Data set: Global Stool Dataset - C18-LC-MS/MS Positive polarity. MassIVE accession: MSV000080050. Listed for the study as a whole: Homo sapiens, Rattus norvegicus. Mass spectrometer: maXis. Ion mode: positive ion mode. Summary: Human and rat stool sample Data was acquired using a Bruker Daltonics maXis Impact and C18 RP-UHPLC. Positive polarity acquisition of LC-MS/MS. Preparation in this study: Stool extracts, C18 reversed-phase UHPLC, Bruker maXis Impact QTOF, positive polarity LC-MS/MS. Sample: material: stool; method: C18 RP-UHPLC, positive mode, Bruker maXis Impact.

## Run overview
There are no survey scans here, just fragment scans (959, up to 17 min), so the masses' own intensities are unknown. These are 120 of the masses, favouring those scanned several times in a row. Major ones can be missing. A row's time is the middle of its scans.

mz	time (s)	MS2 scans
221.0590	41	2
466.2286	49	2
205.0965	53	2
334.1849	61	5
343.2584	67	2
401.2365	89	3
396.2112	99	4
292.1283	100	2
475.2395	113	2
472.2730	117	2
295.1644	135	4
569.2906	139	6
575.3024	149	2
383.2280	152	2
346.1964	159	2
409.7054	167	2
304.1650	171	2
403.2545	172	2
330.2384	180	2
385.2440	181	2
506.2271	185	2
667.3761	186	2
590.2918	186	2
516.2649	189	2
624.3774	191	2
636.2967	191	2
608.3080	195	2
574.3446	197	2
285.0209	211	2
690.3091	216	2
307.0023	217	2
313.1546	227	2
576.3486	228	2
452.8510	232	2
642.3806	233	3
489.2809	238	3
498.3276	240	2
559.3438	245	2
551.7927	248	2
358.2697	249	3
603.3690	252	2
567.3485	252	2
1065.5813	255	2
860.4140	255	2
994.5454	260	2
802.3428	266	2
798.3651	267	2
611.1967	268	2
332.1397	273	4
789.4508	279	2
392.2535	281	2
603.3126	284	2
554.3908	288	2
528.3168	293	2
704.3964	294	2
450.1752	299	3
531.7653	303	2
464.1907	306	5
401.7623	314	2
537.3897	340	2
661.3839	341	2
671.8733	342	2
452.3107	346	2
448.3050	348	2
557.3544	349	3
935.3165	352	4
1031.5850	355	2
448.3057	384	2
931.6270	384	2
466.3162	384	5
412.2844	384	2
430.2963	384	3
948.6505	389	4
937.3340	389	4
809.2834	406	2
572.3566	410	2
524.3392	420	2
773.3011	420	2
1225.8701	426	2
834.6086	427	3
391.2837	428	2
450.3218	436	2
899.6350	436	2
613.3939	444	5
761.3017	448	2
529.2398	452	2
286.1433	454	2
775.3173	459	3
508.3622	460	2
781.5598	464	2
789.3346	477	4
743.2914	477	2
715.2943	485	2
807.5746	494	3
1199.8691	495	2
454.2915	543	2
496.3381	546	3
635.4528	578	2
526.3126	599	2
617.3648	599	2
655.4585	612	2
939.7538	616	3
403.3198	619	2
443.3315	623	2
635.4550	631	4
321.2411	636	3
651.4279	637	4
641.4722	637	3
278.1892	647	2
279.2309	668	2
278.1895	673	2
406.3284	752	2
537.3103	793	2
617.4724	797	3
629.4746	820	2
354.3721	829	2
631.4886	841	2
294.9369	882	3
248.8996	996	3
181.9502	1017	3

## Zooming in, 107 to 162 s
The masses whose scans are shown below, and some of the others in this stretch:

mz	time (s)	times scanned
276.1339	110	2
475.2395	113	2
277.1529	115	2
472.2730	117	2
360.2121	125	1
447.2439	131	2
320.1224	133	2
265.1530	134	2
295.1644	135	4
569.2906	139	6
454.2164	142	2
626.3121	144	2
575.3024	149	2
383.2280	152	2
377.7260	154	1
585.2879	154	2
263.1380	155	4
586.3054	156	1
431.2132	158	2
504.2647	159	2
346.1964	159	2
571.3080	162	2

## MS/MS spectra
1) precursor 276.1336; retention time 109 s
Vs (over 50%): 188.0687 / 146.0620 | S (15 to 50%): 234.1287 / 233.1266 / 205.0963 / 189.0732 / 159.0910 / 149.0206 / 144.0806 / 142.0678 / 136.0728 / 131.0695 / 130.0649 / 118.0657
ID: Best ion formula, uncertain: C14H18N3O3+. Much of the strong signal is not assigned to this ion.

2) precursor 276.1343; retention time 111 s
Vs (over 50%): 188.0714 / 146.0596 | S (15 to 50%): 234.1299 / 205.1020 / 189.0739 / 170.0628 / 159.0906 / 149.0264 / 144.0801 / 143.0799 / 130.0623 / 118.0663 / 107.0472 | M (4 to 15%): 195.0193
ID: Best ion formula, uncertain: C14H18N3O3+. Estimated probability 0.66.
Peaks: m/z 107.0472 C5H5N3+•; m/z 144.0801 C10H10N+; m/z 146.0596 C9H8NO+; m/z 159.0906 C10H11N2+; m/z 188.0714 C11H10NO2+

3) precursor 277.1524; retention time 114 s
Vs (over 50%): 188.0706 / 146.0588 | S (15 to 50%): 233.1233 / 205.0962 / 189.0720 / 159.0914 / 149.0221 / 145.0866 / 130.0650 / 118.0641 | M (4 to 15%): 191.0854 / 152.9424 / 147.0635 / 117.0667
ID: Likely formula C15H20N2O3 ([M+H]+, ion C15H21N2O3+). This scan alone may not settle the call. Estimated probability 0.87.
Peaks: m/z 117.0667 C4H9N2O2+; m/z 118.0641 C8H8N+; m/z 130.0650 C9H8N+; m/z 145.0866 C7H13O3+; m/z 146.0588 C9H8NO+; m/z 149.0221 C8H5O3+; m/z 159.0914 C10H11N2+; m/z 188.0706 C11H10NO2+; m/z 205.0962 C11H13N2O2+

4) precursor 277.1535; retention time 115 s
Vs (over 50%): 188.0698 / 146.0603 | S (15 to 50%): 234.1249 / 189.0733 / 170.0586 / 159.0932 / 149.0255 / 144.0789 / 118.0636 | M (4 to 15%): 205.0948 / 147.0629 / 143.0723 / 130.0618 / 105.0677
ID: Likely formula C15H20N2O3 ([M+H]+, ion C15H21N2O3+). Estimated probability 0.96.
Peaks: m/z 143.0723 C10H9N+•; m/z 146.0603 C9H8NO+; m/z 188.0698 C11H10NO2+; m/z 234.1249 C14H18O3+•

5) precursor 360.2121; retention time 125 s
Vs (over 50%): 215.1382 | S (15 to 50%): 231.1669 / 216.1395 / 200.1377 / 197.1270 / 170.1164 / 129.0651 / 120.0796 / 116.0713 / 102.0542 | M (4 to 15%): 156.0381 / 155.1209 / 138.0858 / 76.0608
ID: Best ion formula, uncertain: C16H30N3O6+. Estimated probability 0.77.
Peaks: m/z 102.0542 C4H8NO2+; m/z 116.0713 C5H10NO2+; m/z 120.0796 C8H10N+; m/z 129.0651 C5H9N2O2+; m/z 138.0858 C3H12N3O3+; m/z 170.1164 C9H16NO2+; m/z 197.1270 C10H17N2O2+; m/z 200.1377 C9H18N3O2+; m/z 215.1382 C10H19N2O3+
Ranked candidates for C16H29N3O6 [M+H]+: Glu-Ile-Val, CCC(C)C(NC(=O)C(N)CCC(=O)O)C(=O)NC(C(=O)O)C(C)C, p=7%; Leu-Glu-Val, CC(C)CC(N)C(=O)NC(CCC(=O)O)C(=O)NC(C(=O)O)C(C)C, p=4%; not listed, p=89%

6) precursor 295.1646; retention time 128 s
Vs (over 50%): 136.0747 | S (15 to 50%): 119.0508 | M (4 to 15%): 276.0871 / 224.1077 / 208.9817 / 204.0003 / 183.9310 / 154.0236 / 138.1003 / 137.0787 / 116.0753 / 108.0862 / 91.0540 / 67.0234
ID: [M+H]+ of C15H22N2O4; a weak lead is H-Leu-Tyr-OH, CC(C)CC(N)C(=O)NC(Cc1ccc(O)cc1)C(=O)O or something close to it. Estimated probability 0.56. Likely class: Carboxylic acids and derivatives.
Peaks: m/z 91.0540 C7H7+; m/z 136.0747 C8H10NO+; m/z 224.1077 C15H14NO+

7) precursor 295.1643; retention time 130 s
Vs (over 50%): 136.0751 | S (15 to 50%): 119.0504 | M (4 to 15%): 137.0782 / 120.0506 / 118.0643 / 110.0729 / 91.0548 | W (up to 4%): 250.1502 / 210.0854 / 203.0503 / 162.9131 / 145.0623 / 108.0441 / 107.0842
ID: [M+H]+ of C15H22N2O4; probably H-Tyr-Leu-OH, CC(C)CC(NC(=O)C(N)Cc1ccc(O)cc1)C(=O)O or a near isomer. Estimated probability 0.88. Likely class: Carboxylic acids and derivatives.
Peaks: m/z 91.0548 C7H7+; m/z 118.0643 C8H8N+; m/z 136.0751 C8H10NO+
Ranked candidates for C15H22N2O4 [M+H]+: H-Tyr-Leu-OH, CC(C)CC(NC(=O)C(N)Cc1ccc(O)cc1)C(=O)O, p=37%; H-Tyr-Ile-OH, CCC(C)C(NC(=O)C(N)Cc1ccc(O)cc1)C(=O)O, p=9%; not listed, p=54%

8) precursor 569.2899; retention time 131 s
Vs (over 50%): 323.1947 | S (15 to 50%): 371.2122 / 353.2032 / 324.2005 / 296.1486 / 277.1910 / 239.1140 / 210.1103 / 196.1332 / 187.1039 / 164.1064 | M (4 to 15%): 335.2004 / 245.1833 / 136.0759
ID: Losses from the precursor: C12H20O10 to 245.1833. Fragments with one fitting formula: 136.0759 C8H10NO+. No confident formula. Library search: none.

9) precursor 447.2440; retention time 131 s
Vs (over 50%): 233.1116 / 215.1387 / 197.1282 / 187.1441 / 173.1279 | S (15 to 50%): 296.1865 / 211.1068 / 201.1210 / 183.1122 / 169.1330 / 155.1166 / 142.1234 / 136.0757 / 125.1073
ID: Fragments with one fitting formula: 142.1234 C8H16NO+, 125.1073 C7H13N2+. Formula candidates: C19H35N4O8+, score 0.08. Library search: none.

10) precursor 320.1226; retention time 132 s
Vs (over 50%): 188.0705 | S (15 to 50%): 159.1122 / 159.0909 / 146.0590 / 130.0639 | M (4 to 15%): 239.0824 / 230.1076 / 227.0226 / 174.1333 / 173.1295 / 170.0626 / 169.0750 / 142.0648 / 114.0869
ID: Best ion formula, uncertain: C15H18N3O5+. Estimated probability 0.59.
Peaks: m/z 130.0639 C9H8N+; m/z 142.0648 C10H8N+; m/z 146.0590 C9H8NO+; m/z 159.0909 C10H11N2+; m/z 169.0750 C11H9N2+; m/z 188.0705 C11H10NO2+; m/z 239.0824 C14H11N2O2+
Ranked candidates for C15H17N3O5 [M+H]+: aspartyltryptophan, NC(CC(=O)O)C(=O)NC(Cc1c[nH]c2ccccc12)C(=O)O, p=16%; O=C(CCC(=O)NC(Cc1c[nH]c2ccccc12)C(=O)O)NO, p=9%; Tryptophyl-Aspartate, NC(Cc1c[nH]c2ccccc12)C(=O)NC(CC(=O)O)C(=O)O, p=3%; not listed, p=72%

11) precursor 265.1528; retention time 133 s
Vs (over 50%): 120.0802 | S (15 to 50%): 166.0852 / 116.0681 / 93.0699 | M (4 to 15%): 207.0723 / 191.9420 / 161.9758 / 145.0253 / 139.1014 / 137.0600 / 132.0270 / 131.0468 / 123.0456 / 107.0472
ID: Likely formula C14H20N2O3 ([M+H]+, ion C14H21N2O3+). This scan alone may not settle the call. Estimated probability 0.78.
Peaks: m/z 93.0699 C7H9+; m/z 120.0802 C8H10N+; m/z 137.0600 C8H9O2+; m/z 166.0852 C9H12NO2+
Ranked candidates for C14H20N2O3 [M+H]+: Feruloylputrescine, COc1cc(C=CC(=O)NCCCCN)ccc1O, p=38%; COc1ccc(C=CC(=O)NCCCCN)cc1O, p=13%; not listed, p=49%

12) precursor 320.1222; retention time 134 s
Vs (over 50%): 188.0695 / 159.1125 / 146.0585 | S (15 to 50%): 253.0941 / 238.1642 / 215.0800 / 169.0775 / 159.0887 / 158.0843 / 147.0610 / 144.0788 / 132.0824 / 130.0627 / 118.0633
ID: Likely formula C15H17N3O5 ([M+H]+, ion C15H18N3O5+).

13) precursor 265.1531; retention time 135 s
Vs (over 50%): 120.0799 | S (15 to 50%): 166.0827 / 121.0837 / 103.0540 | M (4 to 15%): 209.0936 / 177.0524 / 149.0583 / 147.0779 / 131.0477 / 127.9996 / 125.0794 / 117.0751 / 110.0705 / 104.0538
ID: Likely formula C14H20N2O3 ([M+H]+, ion C14H21N2O3+). This scan alone may not settle the call. Estimated probability 0.87.
Peaks: m/z 103.0540 C8H7+; m/z 120.0799 C8H10N+; m/z 131.0477 C9H7O+; m/z 149.0583 C9H9O2+

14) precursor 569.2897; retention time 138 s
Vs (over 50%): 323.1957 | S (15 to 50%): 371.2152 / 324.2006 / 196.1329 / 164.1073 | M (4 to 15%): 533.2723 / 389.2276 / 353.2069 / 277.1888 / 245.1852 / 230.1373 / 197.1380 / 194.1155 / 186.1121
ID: Losses from the precursor: C6H12O6 to 389.2276, C12H20O10 to 245.1852. Fragments with one fitting formula: 164.1073 C10H14NO+. No confident formula. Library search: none.

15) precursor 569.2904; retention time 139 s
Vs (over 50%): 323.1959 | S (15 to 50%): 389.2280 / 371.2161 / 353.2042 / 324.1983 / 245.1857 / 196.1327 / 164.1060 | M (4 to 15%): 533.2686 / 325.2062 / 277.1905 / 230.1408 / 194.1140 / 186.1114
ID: Losses from the precursor: C6H12O6 to 389.2280, C12H20O10 to 245.1857. No confident formula. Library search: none.

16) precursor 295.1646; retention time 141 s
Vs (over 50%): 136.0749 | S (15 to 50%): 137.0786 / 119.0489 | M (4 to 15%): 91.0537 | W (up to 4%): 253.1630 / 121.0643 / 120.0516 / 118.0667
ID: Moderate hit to H-Tyr-Leu-OH, CC(C)CC(NC(=O)C(N)Cc1ccc(O)cc1)C(=O)O; C15H22N2O4 as [M+H]+. The formula is firmer than the structure. The isomer H-Tyr-Ile-OH (CCC(C)C(NC(=O)C(N)Cc1ccc(O)cc1)C(=O)O) fits about as well.
Peaks: m/z 91.0537 C7H7+; m/z 119.0489 C8H7O+; m/z 121.0643 C8H9O+; m/z 136.0749 C8H10NO+

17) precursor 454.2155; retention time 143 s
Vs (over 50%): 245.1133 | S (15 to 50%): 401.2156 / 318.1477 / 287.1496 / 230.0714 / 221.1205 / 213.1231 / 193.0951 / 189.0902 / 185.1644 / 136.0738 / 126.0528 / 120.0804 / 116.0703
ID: Fragments with one fitting formula: 120.0804 C8H10N+, 116.0703 C5H10NO2+. No confident formula. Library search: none.

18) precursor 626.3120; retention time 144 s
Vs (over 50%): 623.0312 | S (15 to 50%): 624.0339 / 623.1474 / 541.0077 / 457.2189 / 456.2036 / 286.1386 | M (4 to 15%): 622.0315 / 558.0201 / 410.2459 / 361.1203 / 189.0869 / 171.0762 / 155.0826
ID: Best ion formula, uncertain: C27H44N7O10+. Much of the strong signal is not assigned to this ion.

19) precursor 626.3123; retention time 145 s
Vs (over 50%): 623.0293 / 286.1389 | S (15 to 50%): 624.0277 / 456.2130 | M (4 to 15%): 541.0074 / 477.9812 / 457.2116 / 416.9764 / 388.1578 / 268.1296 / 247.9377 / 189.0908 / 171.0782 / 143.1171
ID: Best ion formula, uncertain: C27H44N7O10+. Estimated probability 0.59.
Peaks: m/z 143.1171 C7H15N2O+; m/z 171.0782 C10H9N3+•; m/z 189.0908 C12H13O2+; m/z 456.2130 C24H30N3O6+

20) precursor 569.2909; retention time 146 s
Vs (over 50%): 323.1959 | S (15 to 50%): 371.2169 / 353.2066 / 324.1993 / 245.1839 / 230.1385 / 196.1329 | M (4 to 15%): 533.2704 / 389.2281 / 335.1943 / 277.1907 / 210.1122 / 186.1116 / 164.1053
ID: Losses from the precursor: C6H12O6 to 389.2281, C12H20O10 to 245.1839. No confident formula. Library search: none.

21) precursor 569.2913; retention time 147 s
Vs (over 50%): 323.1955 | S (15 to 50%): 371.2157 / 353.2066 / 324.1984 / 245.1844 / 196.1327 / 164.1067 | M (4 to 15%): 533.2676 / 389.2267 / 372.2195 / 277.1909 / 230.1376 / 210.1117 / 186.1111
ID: Losses from the precursor: C6H12O6 to 389.2267, C12H20O10 to 245.1844. No confident formula. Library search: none.

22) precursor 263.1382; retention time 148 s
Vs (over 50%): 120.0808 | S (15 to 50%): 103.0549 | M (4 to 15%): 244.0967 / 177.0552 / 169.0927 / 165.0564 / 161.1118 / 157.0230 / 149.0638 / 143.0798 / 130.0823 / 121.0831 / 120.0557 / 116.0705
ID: Likely formula C14H18N2O3 ([M+H]+, ion C14H19N2O3+). Estimated probability 0.85.
Peaks: m/z 103.0549 C8H7+; m/z 116.0705 C5H10NO2+; m/z 120.0808 C8H10N+; m/z 177.0552 C10H9O3+

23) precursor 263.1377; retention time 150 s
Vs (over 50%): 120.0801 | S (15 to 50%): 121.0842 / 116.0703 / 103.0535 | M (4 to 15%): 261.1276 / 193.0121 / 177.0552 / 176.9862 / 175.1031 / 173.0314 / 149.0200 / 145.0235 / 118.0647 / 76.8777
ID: Best ion formula, uncertain: C14H19N2O3+. Estimated probability 0.54.
Peaks: m/z 103.0535 C8H7+; m/z 116.0703 C5H10NO2+; m/z 118.0647 C8H8N+; m/z 120.0801 C8H10N+; m/z 177.0552 C10H9O3+

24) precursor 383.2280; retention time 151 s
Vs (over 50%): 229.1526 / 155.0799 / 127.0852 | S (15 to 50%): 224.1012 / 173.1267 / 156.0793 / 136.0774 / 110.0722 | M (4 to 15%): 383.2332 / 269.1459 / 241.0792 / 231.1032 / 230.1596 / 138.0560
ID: Likely formula C18H30N4O5 ([M+H]+, ion C18H31N4O5+). This scan alone may not settle the call. Estimated probability 0.85.
Peaks: m/z 127.0852 C6H11N2O+; m/z 155.0799 C7H11N2O2+; m/z 156.0793 C11H10N+; m/z 224.1012 C10H14N3O3+; m/z 229.1526 C11H21N2O3+
Ranked candidates for C18H30N4O5 [M+H]+: CCC(C)C(NC(=O)C1CCCN1C(=O)CNC(=O)C1CCCN1)C(=O)O (in silico), p=8%; CC(C)CC(NC(=O)C1CCCN1C(=O)CNC(=O)C1CCCN1)C(=O)O (in silico), p=6%; not listed, p=86%

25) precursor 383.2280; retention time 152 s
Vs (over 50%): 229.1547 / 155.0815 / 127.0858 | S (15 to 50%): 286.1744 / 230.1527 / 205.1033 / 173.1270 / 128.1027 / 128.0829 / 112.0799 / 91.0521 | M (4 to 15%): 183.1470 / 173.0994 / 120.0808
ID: Likely formula C18H30N4O5 ([M+H]+, ion C18H31N4O5+). Estimated probability 0.78.
Peaks: m/z 120.0808 C8H10N+; m/z 127.0858 C6H11N2O+; m/z 155.0815 C7H11N2O2+; m/z 173.1270 C8H17N2O2+; m/z 229.1547 C11H21N2O3+; m/z 230.1527 C15H20NO+; m/z 286.1744 C13H24N3O4+
Ranked candidates for C18H30N4O5 [M+H]+: CC(C)CC(NC(=O)C1CCCN1C(=O)CNC(=O)C1CCCN1)C(=O)O (in silico), p=6%; CCC(C)C(NC(=O)C1CCCN1C(=O)CNC(=O)C1CCCN1)C(=O)O (in silico), p=6%; not listed, p=88%

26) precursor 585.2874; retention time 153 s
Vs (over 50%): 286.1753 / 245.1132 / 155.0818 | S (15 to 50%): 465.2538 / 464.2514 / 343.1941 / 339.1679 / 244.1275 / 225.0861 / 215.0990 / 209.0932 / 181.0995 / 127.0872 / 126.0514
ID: Fragments with one fitting formula: 127.0872 C6H11N2O+. No confident formula. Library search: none.

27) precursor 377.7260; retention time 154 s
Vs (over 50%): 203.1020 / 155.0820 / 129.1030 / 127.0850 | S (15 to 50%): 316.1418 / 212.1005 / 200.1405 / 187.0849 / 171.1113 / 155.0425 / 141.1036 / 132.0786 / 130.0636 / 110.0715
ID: Fragments with one fitting formula: 129.1030 C6H13N2O+. No confident formula. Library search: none.

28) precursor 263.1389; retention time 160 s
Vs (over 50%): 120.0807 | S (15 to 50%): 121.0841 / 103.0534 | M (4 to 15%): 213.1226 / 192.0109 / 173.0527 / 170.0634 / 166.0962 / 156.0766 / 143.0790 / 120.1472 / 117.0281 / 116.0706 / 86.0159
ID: Likely formula C14H18N2O3 ([M+H]+, ion C14H19N2O3+). Estimated probability 0.88.
Peaks: m/z 103.0534 C8H7+; m/z 116.0706 C5H10NO2+; m/z 117.0281 C3H5N2O3+; m/z 120.0807 C8H10N+; m/z 213.1226 C10H17N2O3+

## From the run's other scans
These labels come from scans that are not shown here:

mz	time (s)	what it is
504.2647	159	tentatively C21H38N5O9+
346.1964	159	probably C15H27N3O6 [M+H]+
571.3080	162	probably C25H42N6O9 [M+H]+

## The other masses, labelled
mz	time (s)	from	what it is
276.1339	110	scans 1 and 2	tentatively C14H18N3O3+ (the spectrum may be mixed)
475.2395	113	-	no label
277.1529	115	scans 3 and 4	probably C15H20N2O3 [M+H]+
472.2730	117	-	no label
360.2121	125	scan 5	tentatively C16H30N3O6+
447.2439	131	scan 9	no label
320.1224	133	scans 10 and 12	probably C15H17N3O5 [M+H]+
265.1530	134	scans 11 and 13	probably C14H20N2O3 [M+H]+
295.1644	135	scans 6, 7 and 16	likely H-Tyr-Leu-OH or an isomer, C15H22N2O4 [M+H]+
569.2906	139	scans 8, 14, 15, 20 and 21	no label
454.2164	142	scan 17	no label
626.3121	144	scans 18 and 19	tentatively C27H44N7O10+ (the spectrum may be mixed)
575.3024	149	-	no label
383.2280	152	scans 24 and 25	probably C18H30N4O5 [M+H]+
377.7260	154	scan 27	no label
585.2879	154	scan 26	no label
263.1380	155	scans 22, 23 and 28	probably C14H18N2O3 [M+H]+
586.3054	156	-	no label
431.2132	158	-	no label